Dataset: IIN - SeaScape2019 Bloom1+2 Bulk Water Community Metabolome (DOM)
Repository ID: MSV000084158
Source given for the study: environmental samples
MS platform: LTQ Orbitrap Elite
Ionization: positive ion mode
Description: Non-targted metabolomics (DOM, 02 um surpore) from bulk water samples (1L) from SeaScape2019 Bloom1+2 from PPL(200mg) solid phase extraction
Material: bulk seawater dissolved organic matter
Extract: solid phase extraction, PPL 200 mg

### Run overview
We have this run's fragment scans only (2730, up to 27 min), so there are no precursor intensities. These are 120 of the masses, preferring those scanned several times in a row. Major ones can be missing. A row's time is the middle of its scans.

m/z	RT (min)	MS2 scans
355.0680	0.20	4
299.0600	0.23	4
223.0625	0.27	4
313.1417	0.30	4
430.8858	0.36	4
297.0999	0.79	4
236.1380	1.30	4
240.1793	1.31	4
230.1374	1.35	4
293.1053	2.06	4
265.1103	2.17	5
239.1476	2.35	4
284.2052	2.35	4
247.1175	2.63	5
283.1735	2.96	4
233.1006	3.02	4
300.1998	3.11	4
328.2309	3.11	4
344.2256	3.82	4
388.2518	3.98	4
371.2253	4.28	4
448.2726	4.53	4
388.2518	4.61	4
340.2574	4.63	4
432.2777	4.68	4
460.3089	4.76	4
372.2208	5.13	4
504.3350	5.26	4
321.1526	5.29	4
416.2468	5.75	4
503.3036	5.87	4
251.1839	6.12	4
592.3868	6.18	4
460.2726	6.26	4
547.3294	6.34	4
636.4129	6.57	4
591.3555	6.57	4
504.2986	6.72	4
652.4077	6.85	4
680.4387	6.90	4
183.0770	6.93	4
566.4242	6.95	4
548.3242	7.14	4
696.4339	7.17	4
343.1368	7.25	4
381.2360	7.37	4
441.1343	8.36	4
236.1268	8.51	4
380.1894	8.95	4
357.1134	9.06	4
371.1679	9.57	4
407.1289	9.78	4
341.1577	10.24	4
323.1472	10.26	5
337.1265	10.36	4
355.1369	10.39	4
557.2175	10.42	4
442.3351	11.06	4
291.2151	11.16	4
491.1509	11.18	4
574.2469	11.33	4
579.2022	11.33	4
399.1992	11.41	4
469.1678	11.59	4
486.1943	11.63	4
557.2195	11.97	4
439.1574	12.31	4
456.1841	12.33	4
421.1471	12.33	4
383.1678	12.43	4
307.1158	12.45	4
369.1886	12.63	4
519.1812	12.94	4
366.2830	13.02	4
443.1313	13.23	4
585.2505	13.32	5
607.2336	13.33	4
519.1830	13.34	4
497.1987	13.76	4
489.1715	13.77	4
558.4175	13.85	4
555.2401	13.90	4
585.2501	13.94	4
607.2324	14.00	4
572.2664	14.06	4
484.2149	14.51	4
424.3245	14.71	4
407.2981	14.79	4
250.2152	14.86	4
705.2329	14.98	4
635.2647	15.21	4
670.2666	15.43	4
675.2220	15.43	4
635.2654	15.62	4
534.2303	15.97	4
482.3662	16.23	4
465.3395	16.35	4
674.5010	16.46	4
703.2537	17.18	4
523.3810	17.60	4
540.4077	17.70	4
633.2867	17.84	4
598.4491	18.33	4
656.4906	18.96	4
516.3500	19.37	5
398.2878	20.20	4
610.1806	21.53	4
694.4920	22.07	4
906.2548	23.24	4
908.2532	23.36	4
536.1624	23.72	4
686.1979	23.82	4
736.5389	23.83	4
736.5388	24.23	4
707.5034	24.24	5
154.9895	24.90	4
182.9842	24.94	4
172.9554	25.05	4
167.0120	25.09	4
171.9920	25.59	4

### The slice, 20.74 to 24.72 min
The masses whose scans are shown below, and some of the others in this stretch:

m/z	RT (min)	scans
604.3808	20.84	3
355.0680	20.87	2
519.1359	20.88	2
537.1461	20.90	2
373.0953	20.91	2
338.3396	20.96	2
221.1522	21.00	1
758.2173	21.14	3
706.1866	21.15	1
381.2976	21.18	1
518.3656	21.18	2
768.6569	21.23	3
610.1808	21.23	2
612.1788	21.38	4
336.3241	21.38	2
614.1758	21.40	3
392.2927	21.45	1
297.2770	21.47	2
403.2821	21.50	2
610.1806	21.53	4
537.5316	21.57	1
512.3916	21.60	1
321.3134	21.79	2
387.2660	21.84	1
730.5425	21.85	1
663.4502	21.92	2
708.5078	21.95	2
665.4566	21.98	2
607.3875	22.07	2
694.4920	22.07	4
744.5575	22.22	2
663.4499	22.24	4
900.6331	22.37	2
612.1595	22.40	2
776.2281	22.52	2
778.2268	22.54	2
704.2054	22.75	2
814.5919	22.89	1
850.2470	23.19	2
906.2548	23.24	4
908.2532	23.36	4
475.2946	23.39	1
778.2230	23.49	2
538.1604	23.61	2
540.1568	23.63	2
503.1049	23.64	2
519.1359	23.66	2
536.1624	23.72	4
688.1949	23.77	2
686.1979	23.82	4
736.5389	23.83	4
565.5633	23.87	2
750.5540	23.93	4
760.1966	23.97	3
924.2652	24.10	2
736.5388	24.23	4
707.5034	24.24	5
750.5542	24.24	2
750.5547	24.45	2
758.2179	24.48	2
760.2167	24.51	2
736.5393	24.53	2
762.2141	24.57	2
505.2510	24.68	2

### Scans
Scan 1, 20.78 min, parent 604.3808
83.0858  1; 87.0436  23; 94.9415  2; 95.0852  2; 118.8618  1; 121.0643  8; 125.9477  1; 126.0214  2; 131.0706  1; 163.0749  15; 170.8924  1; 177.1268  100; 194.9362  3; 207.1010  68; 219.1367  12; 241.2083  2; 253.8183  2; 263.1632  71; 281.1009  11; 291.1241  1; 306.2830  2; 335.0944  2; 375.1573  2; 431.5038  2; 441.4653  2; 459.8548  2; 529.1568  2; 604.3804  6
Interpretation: [M+NH4]+ of C34H50O8, probably Cc1cc(CCC(=O)OCCOCCOCCOC(=O)CCc2cc(C)c(O)c(C(C)(C)C)c2)cc(C(C)(C)C)c1O. Class: Benzene and substituted derivatives.
Annotated peaks:
m/z 604.3804 C34H54NO8+ precursor
m/z 281.1009 C14H17O6+
m/z 263.1632 C16H23O3+ from *CCOC(=O)CCc1cc(C)c(O)c(C(C)(C)C)c1
m/z 219.1367 C14H19O2+ from *C(=O)CCc1cc(C)c(O)c(C(C)(C)C)c1
m/z 207.1010 C12H15O3+
m/z 177.1268 C12H17O+ from *Cc1cc(C)c(O)c(C(C)(C)C)c1
m/z 163.0749 C10H11O2+
m/z 121.0643 C8H9O+
m/z 87.0436 C4H7O2+
Candidates for C34H50O8 [M+NH4]+, with the chance of each:
0.83 Cc1cc(CCC(=O)OCCOCCOCCOC(=O)CCc2cc(C)c(O)c(C(C)(C)C)c2)cc(C(C)(C)C)c1O
0.17 not listed

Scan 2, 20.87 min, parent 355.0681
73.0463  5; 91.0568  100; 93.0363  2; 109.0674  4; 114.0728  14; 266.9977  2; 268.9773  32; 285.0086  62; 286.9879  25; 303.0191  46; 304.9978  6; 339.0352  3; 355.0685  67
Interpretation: Reads as siloxane background ion. This scan alone may not settle the call.

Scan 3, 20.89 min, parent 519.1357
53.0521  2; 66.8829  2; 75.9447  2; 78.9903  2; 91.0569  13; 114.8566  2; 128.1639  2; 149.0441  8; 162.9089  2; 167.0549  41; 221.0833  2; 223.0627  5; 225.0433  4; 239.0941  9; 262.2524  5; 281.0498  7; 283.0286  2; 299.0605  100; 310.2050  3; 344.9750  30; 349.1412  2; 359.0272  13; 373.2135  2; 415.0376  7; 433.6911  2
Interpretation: Reads as siloxane background ion.

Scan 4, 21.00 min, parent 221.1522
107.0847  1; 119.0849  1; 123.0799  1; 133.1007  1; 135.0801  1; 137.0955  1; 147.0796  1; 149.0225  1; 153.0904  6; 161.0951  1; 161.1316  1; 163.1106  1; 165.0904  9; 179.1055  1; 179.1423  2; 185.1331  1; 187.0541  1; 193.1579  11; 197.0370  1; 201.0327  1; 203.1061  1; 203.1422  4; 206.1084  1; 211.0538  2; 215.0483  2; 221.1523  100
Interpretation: Composition C14H21O2+; not identified further.
Annotated peaks:
m/z 221.1523 C14H21O2+ precursor
m/z 203.1422 C14H19O+
m/z 193.1579 C13H21O+
m/z 179.1423 C12H19O+
m/z 179.1055 C11H15O2+
m/z 165.0904 C10H13O2+
m/z 163.1106 C11H15O+
m/z 161.1316 C12H17+
m/z 161.0951 C11H13O+
m/z 153.0904 C9H13O2+
m/z 147.0796 C10H11O+
m/z 137.0955 C9H13O+
m/z 135.0801 C9H11O+
m/z 133.1007 C10H13+
m/z 123.0799 C8H11O+
m/z 119.0849 C9H11+
m/z 107.0847 C8H11+

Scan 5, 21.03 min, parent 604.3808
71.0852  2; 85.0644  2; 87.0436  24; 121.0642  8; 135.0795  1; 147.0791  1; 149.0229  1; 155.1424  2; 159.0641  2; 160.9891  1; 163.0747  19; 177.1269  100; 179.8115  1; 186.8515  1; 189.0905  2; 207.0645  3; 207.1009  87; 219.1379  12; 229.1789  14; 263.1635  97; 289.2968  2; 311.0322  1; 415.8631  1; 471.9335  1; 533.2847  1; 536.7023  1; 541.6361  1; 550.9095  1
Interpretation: [M+NH4]+ of C34H50O8, probably Cc1cc(CCC(=O)OCCOCCOCCOC(=O)CCc2cc(C)c(O)c(C(C)(C)C)c2)cc(C(C)(C)C)c1O. Class: Benzene and substituted derivatives.
Annotated peaks:
m/z 263.1635 C16H23O3+ from *CCOC(=O)CCc1cc(C)c(O)c(C(C)(C)C)c1
m/z 229.1789 C13H25O3+
m/z 219.1379 C14H19O2+ from *C(=O)CCc1cc(C)c(O)c(C(C)(C)C)c1
m/z 207.1009 C12H15O3+
m/z 177.1269 C12H17O+ from *Cc1cc(C)c(O)c(C(C)(C)C)c1
m/z 163.0747 C10H11O2+
m/z 121.0642 C8H9O+
m/z 87.0436 C4H7O2+
Candidates for C34H50O8 [M+NH4]+, with the chance of each:
0.83 Cc1cc(CCC(=O)OCCOCCOCCOC(=O)CCc2cc(C)c(O)c(C(C)(C)C)c2)cc(C(C)(C)C)c1O
0.17 not listed

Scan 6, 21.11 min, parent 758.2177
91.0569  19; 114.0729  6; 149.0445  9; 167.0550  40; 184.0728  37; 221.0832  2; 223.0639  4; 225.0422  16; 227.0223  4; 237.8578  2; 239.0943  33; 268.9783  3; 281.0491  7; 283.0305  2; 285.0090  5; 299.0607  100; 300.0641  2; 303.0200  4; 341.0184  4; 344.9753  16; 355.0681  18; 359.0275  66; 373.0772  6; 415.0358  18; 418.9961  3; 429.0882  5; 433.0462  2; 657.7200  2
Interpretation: Reads as siloxane background ion.

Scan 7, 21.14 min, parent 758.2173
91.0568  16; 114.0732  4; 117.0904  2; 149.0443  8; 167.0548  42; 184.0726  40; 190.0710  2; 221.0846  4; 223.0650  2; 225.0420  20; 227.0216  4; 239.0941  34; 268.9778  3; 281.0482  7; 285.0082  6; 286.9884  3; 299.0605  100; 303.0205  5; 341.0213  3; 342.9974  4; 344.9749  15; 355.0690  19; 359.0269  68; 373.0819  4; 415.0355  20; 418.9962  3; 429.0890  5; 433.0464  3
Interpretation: Reads as siloxane background ion.

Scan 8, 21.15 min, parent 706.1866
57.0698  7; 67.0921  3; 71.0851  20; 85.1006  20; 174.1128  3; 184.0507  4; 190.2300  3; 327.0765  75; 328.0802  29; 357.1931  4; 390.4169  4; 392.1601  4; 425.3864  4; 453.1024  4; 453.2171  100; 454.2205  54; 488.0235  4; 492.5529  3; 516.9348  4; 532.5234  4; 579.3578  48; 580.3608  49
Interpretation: Low-mass fragments fit 85.1006 C6H13+, 71.0851 C5H11+, 57.0698 C4H9+.

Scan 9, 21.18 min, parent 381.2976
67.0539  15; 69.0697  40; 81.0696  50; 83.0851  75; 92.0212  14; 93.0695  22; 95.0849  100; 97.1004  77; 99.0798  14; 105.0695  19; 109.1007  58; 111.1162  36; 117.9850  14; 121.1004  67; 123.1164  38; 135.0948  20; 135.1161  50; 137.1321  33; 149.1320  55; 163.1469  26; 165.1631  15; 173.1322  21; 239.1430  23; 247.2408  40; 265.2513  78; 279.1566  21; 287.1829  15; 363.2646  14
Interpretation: Composition C23H41O4+; not identified further.
Annotated peaks:
m/z 265.2513 C18H33O+
m/z 247.2408 C18H31+
m/z 173.1322 C13H17+
m/z 165.1631 C12H21+
m/z 163.1469 C12H19+
m/z 149.1320 C11H17+
m/z 137.1321 C10H17+
m/z 135.1161 C10H15+
m/z 123.1164 C9H15+
m/z 121.1004 C9H13+
m/z 111.1162 C8H15+
m/z 109.1007 C8H13+
m/z 105.0695 C8H9+
m/z 99.0798 C6H11O+
m/z 97.1004 C7H13+
m/z 95.0849 C7H11+
m/z 93.0695 C7H9+
m/z 83.0851 C6H11+
m/z 81.0696 C6H9+
m/z 69.0697 C5H9+
m/z 67.0539 C5H7+

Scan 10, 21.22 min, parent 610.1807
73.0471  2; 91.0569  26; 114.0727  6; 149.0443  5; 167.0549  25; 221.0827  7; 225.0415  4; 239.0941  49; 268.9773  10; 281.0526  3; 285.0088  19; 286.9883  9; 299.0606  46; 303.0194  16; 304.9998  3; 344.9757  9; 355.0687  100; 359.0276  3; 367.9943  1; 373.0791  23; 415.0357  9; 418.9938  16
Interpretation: Reads as siloxane background ion.

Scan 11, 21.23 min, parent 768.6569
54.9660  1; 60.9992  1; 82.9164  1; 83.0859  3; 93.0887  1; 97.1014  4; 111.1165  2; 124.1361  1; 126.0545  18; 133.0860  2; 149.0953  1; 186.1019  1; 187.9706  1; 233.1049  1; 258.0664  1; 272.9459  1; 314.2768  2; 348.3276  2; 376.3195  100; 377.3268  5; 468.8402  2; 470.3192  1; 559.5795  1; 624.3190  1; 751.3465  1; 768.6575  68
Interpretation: Ion formula probably C48H86N3O4+.
Annotated peaks:
m/z 768.6575 C48H86N3O4+ precursor
m/z 376.3195 C24H42NO2+
m/z 126.0545 C6H8NO2+
m/z 97.1014 C7H13+

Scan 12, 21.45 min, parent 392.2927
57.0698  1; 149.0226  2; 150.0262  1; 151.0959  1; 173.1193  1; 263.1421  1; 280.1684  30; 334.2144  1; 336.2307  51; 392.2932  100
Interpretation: Likely formula C27H37NO ([M+H]+, ion C27H38NO+).
Annotated peaks:
m/z 392.2932 C27H38NO+ precursor
m/z 336.2307 C23H30NO+
m/z 280.1684 C19H22NO+

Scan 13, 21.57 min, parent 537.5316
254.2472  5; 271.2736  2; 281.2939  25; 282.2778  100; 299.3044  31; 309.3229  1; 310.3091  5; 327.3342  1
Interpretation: [M+H]+ of C34H68N2O2; a weak lead is N-[2-(hexadecanoylamino)ethyl]hexadecanamide, CCCCCCCCCCCCCCCC(=O)NCCNC(=O)CCCCCCCCCCCCCCC or something close to it.
Annotated peaks:
m/z 310.3091 C20H40NO+
m/z 299.3044 C18H39N2O+
m/z 282.2778 C18H36NO+
m/z 281.2939 C18H37N2+
m/z 254.2472 C16H32NO+

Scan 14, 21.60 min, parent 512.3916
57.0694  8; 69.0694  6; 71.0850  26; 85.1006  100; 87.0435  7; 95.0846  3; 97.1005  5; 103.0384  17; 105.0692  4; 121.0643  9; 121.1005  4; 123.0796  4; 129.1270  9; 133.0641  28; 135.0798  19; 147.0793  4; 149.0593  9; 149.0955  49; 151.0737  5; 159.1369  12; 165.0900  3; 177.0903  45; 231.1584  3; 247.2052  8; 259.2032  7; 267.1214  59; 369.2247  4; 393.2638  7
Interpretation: Composition C29H54NO6+; not identified further.
Annotated peaks:
m/z 369.2247 C20H33O6+
m/z 267.1214 C14H19O5+
m/z 247.2052 C17H27O+
m/z 177.0903 C11H13O2+
m/z 159.1369 C9H19O2+
m/z 149.0955 C10H13O+
m/z 149.0593 C9H9O2+
m/z 135.0798 C9H11O+
m/z 133.0641 C9H9O+
m/z 129.1270 C8H17O+
m/z 121.0643 C8H9O+
m/z 105.0692 C8H9+
m/z 103.0384 C4H7O3+
m/z 97.1005 C7H13+
m/z 87.0435 C4H7O2+
m/z 85.1006 C6H13+
m/z 71.0850 C5H11+
m/z 69.0694 C5H9+
m/z 57.0694 C4H9+

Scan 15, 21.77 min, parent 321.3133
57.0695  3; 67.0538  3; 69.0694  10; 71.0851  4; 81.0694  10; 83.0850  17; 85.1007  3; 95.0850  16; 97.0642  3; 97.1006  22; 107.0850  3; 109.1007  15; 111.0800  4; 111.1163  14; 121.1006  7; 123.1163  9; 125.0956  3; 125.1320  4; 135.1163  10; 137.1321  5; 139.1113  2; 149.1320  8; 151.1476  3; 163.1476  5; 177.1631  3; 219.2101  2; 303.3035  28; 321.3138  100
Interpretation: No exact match. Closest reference: FA 18:1 ([M+H-H2O]+ 265.2526), shifted by +56.0626 (+C4H8). Ion formula C22H41O+. Likely change: C4H8 more (longer chain).
Annotated peaks:
m/z 321.3138 C22H41O+ precursor
m/z 303.3035 C22H39+
m/z 219.2101 C16H27+
m/z 177.1631 C13H21+
m/z 163.1476 C12H19+
m/z 151.1476 C11H19+
m/z 149.1320 C11H17+
m/z 139.1113 C9H15O+
m/z 137.1321 C10H17+
m/z 135.1163 C10H15+
m/z 125.1320 C9H17+
m/z 125.0956 C8H13O+
m/z 123.1163 C9H15+
m/z 121.1006 C9H13+
m/z 111.1163 C8H15+
m/z 111.0800 C7H11O+
m/z 109.1007 C8H13+
m/z 107.0850 C8H11+
m/z 97.1006 C7H13+
m/z 97.0642 C6H9O+
m/z 95.0850 C7H11+
m/z 85.1007 C6H13+
m/z 83.0850 C6H11+
m/z 81.0694 C6H9+
m/z 71.0851 C5H11+
m/z 69.0694 C5H9+
m/z 67.0538 C5H7+
m/z 57.0695 C4H9+

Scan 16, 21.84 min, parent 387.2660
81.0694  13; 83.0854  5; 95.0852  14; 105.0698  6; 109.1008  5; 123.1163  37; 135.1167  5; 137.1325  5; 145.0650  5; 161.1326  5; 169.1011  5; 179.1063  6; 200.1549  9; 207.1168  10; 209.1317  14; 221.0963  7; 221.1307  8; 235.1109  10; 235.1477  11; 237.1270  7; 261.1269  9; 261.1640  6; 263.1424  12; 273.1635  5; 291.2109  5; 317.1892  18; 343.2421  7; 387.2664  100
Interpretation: The ion is best explained as C28H35O+.
Annotated peaks:
m/z 387.2664 C28H35O+ precursor
m/z 317.1892 C23H25O+
m/z 273.1635 C21H21+
m/z 263.1424 C19H19O+
m/z 261.1269 C19H17O+
m/z 237.1270 C17H17O+
m/z 235.1477 C18H19+
m/z 235.1109 C17H15O+
m/z 221.1307 C17H17+
m/z 209.1317 C16H17+
m/z 207.1168 C16H15+
m/z 200.1549 C15H20+•
m/z 169.1011 C13H13+
m/z 161.1326 C12H17+
m/z 145.0650 C10H9O+
m/z 137.1325 C10H17+
m/z 135.1167 C10H15+
m/z 123.1163 C9H15+
m/z 109.1008 C8H13+
m/z 105.0698 C8H9+
m/z 95.0852 C7H11+
m/z 83.0854 C6H11+
m/z 81.0694 C6H9+

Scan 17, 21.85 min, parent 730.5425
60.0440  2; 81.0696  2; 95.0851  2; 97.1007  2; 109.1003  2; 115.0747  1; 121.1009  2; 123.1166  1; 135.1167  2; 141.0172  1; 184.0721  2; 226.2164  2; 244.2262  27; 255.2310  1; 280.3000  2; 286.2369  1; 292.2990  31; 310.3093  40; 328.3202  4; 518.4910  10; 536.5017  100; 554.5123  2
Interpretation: Likely formula C40H75NO10 ([M+H]+, ion C40H76NO10+). Class: Sphingolipids.
Annotated peaks:
m/z 536.5017 C34H66NO3+
m/z 518.4910 C34H64NO2+
m/z 310.3093 C20H40NO+
m/z 292.2990 C20H38N+
m/z 244.2262 C14H30NO2+
Candidates for C40H75NO10 [M+H]+, with the chance of each:
0.45 CCCCCCC=CCCCCCCCCCC(O)C(COC1OC(C(=O)O)C(O)C(O)C1O)NC(=O)C(O)CCCCCCCCCCCC
0.55 not listed

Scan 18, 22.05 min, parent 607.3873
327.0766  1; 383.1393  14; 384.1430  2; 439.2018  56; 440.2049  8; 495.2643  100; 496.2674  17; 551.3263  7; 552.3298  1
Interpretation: Likely formula C38H55O4P ([M+H]+, ion C38H56O4P+).
Annotated peaks:
m/z 551.3263 C34H48O4P+
m/z 495.2643 C30H40O4P+
m/z 439.2018 C26H32O4P+
m/z 383.1393 C22H24O4P+
Candidates for C38H55O4P [M+H]+, with the chance of each:
0.20 CC(C)(C)c1ccc(OP(=O)(Oc2ccc(C(C)(C)C)cc2C(C)(C)C)Oc2ccc(C(C)(C)C)cc2C(C)(C)C)cc1 (in silico)
0.80 not listed

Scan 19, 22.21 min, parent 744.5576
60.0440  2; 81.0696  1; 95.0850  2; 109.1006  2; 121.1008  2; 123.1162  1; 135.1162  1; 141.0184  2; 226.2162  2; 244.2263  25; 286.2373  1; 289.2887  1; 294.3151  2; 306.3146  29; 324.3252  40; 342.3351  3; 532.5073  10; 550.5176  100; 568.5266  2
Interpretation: Likely formula C41H77NO10 ([M+H]+, ion C41H78NO10+). Class: Sphingolipids.
Annotated peaks:
m/z 550.5176 C35H68NO3+
m/z 532.5073 C35H66NO2+
m/z 324.3252 C21H42NO+
m/z 306.3146 C21H40N+
m/z 244.2263 C14H30NO2+
Candidates for C41H77NO10 [M+H]+, with the chance of each:
0.50 CCCCCCCCCCCCC(O)C(=O)NC(COC1OC(C(=O)O)C(O)C(O)C1O)C(O)CCCCCCCCCC1CC1CCCCCC
0.50 not listed

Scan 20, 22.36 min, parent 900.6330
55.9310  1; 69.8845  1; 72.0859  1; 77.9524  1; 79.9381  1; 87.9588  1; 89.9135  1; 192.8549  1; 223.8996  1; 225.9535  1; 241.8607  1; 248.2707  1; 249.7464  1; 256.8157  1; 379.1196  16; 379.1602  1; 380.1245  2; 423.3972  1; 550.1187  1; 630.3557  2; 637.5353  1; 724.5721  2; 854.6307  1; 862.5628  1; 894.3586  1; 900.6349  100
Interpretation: [M+Na]+ of Hex2Cer 35:0;O2, C47H91NO13. Another ion of the same compound would help confirm this.
Annotated peaks:
m/z 900.6349 C47H91NNaO13+ precursor
m/z 854.6307 C46H89NNaO11+
m/z 637.5353 C37H74NaO6+
m/z 423.3972 C31H51+
m/z 379.1196 C13H24NaO11+

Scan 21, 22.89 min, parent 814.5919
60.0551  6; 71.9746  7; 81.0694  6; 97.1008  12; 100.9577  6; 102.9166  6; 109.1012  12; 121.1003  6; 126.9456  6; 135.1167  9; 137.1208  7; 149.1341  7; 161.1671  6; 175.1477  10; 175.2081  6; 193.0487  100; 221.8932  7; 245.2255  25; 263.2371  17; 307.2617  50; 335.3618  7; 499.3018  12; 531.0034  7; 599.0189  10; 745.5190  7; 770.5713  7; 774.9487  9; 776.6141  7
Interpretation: Low-mass fragments fit 135.1167 C10H15+, 121.1003 C9H13+, 109.1012 C8H13+, 97.1008 C7H13+, 81.0694 C6H9+.

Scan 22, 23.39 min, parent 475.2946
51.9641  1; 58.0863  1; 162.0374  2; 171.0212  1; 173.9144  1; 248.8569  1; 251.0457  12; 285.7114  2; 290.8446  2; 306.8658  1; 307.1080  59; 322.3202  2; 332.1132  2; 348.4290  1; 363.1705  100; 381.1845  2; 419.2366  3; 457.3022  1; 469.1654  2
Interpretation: Likely formula C28H43O4P ([M+H]+, ion C28H44O4P+). Class: Organic phosphoric acids and derivatives.
Annotated peaks:
m/z 363.1705 C20H28O4P+
m/z 307.1080 C16H20O4P+
m/z 251.0457 C12H12O4P+
Candidates for C28H43O4P [M+H]+, with the chance of each:
0.58 bis(2,4-ditert-butylphenyl) hydrogen phosphate, CC(C)(C)c1ccc(OP(=O)(O)Oc2ccc(C(C)(C)C)cc2C(C)(C)C)c(C(C)(C)C)c1
0.42 not listed

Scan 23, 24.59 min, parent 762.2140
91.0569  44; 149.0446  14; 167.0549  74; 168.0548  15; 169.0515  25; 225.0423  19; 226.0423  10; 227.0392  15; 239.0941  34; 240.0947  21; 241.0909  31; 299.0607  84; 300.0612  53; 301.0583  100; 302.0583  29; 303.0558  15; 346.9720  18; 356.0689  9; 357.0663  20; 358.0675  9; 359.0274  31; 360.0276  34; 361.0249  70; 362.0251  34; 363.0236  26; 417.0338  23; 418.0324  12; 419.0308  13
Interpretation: Low-mass fragments fit 168.0548 C10H6N3+.

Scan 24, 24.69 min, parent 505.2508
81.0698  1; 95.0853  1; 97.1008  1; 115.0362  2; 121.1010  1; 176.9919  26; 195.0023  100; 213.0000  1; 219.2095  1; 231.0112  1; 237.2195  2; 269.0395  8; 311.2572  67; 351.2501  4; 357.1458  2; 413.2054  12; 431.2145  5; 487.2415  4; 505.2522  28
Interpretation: [M+Na]+ of LPG 16:1, C22H43O9P.
Annotated peaks:
m/z 505.2522 C22H43NaO9P+ precursor
m/z 487.2415 C22H41NaO8P+
m/z 431.2145 C19H37NaO7P+
m/z 413.2054 C19H35NaO6P+
m/z 351.2501 C19H36NaO4+
m/z 311.2572 C19H35O3+
m/z 269.0395 C6H15NaO8P+
m/z 195.0023 C3H9NaO6P+
m/z 176.9919 C3H7NaO5P+

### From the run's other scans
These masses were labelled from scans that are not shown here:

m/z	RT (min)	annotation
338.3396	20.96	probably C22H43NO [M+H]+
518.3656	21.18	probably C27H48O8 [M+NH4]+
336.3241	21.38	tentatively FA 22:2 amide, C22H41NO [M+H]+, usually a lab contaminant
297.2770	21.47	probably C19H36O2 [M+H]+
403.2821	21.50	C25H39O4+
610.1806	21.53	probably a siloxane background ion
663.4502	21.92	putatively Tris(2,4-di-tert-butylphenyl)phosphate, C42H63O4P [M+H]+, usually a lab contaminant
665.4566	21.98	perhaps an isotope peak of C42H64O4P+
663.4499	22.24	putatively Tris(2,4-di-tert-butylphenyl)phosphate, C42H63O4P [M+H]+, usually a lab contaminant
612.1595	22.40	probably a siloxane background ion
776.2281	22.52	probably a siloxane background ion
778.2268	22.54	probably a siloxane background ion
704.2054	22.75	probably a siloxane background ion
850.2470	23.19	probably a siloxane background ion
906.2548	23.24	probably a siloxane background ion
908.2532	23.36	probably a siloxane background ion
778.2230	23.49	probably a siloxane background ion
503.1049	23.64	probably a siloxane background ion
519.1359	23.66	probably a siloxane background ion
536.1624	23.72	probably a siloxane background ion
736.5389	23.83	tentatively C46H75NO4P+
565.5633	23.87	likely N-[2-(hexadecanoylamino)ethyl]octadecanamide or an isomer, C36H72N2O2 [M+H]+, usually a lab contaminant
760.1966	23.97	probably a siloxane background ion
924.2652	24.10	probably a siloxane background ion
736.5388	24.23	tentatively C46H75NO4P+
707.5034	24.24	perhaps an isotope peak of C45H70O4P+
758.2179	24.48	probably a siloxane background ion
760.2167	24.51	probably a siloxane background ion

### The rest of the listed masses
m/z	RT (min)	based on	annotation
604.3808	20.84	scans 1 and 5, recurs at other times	likely Cc1cc(CCC(=O)OCCOCCOCCOC(=O)CCc2cc(C)c(O)c(C(C)(C)C)c2)cc(C(C)(C)C)c1O, C34H50O8 [M+NH4]+, usually a lab contaminant (perhaps background, or a peak's tail)
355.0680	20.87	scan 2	probably a siloxane background ion
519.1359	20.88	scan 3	probably a siloxane background ion
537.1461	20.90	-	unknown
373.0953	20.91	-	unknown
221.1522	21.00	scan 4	C14H21O2+
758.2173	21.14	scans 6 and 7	probably a siloxane background ion
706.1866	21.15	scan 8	unknown
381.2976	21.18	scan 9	C23H41O4+
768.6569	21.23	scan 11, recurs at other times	tentatively C48H86N3O4+ (perhaps background, or a peak's tail)
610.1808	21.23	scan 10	probably a siloxane background ion
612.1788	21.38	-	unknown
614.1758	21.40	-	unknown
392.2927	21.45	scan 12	probably C27H37NO [M+H]+
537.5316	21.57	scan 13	tentatively N-[2-(hexadecanoylamino)ethyl]hexadecanamide or an isomer, C34H68N2O2 [M+H]+, usually a lab contaminant
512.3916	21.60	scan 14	C29H54NO6+
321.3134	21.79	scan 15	C22H41O+
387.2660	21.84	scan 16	C28H35O+
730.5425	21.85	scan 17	probably C40H75NO10 [M+H]+
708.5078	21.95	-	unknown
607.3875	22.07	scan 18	probably C38H55O4P [M+H]+
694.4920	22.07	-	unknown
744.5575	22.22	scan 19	probably C41H77NO10 [M+H]+
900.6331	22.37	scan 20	likely Hex2Cer 35:0;O2, C47H91NO13 [M+Na]+
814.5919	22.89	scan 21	unknown
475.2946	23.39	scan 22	probably C28H43O4P [M+H]+
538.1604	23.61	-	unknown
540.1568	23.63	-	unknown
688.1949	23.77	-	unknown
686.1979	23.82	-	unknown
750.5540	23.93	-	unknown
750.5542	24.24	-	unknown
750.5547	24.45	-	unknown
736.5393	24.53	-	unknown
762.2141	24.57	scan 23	unknown
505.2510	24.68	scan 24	LPG 16:1, C22H43O9P [M+Na]+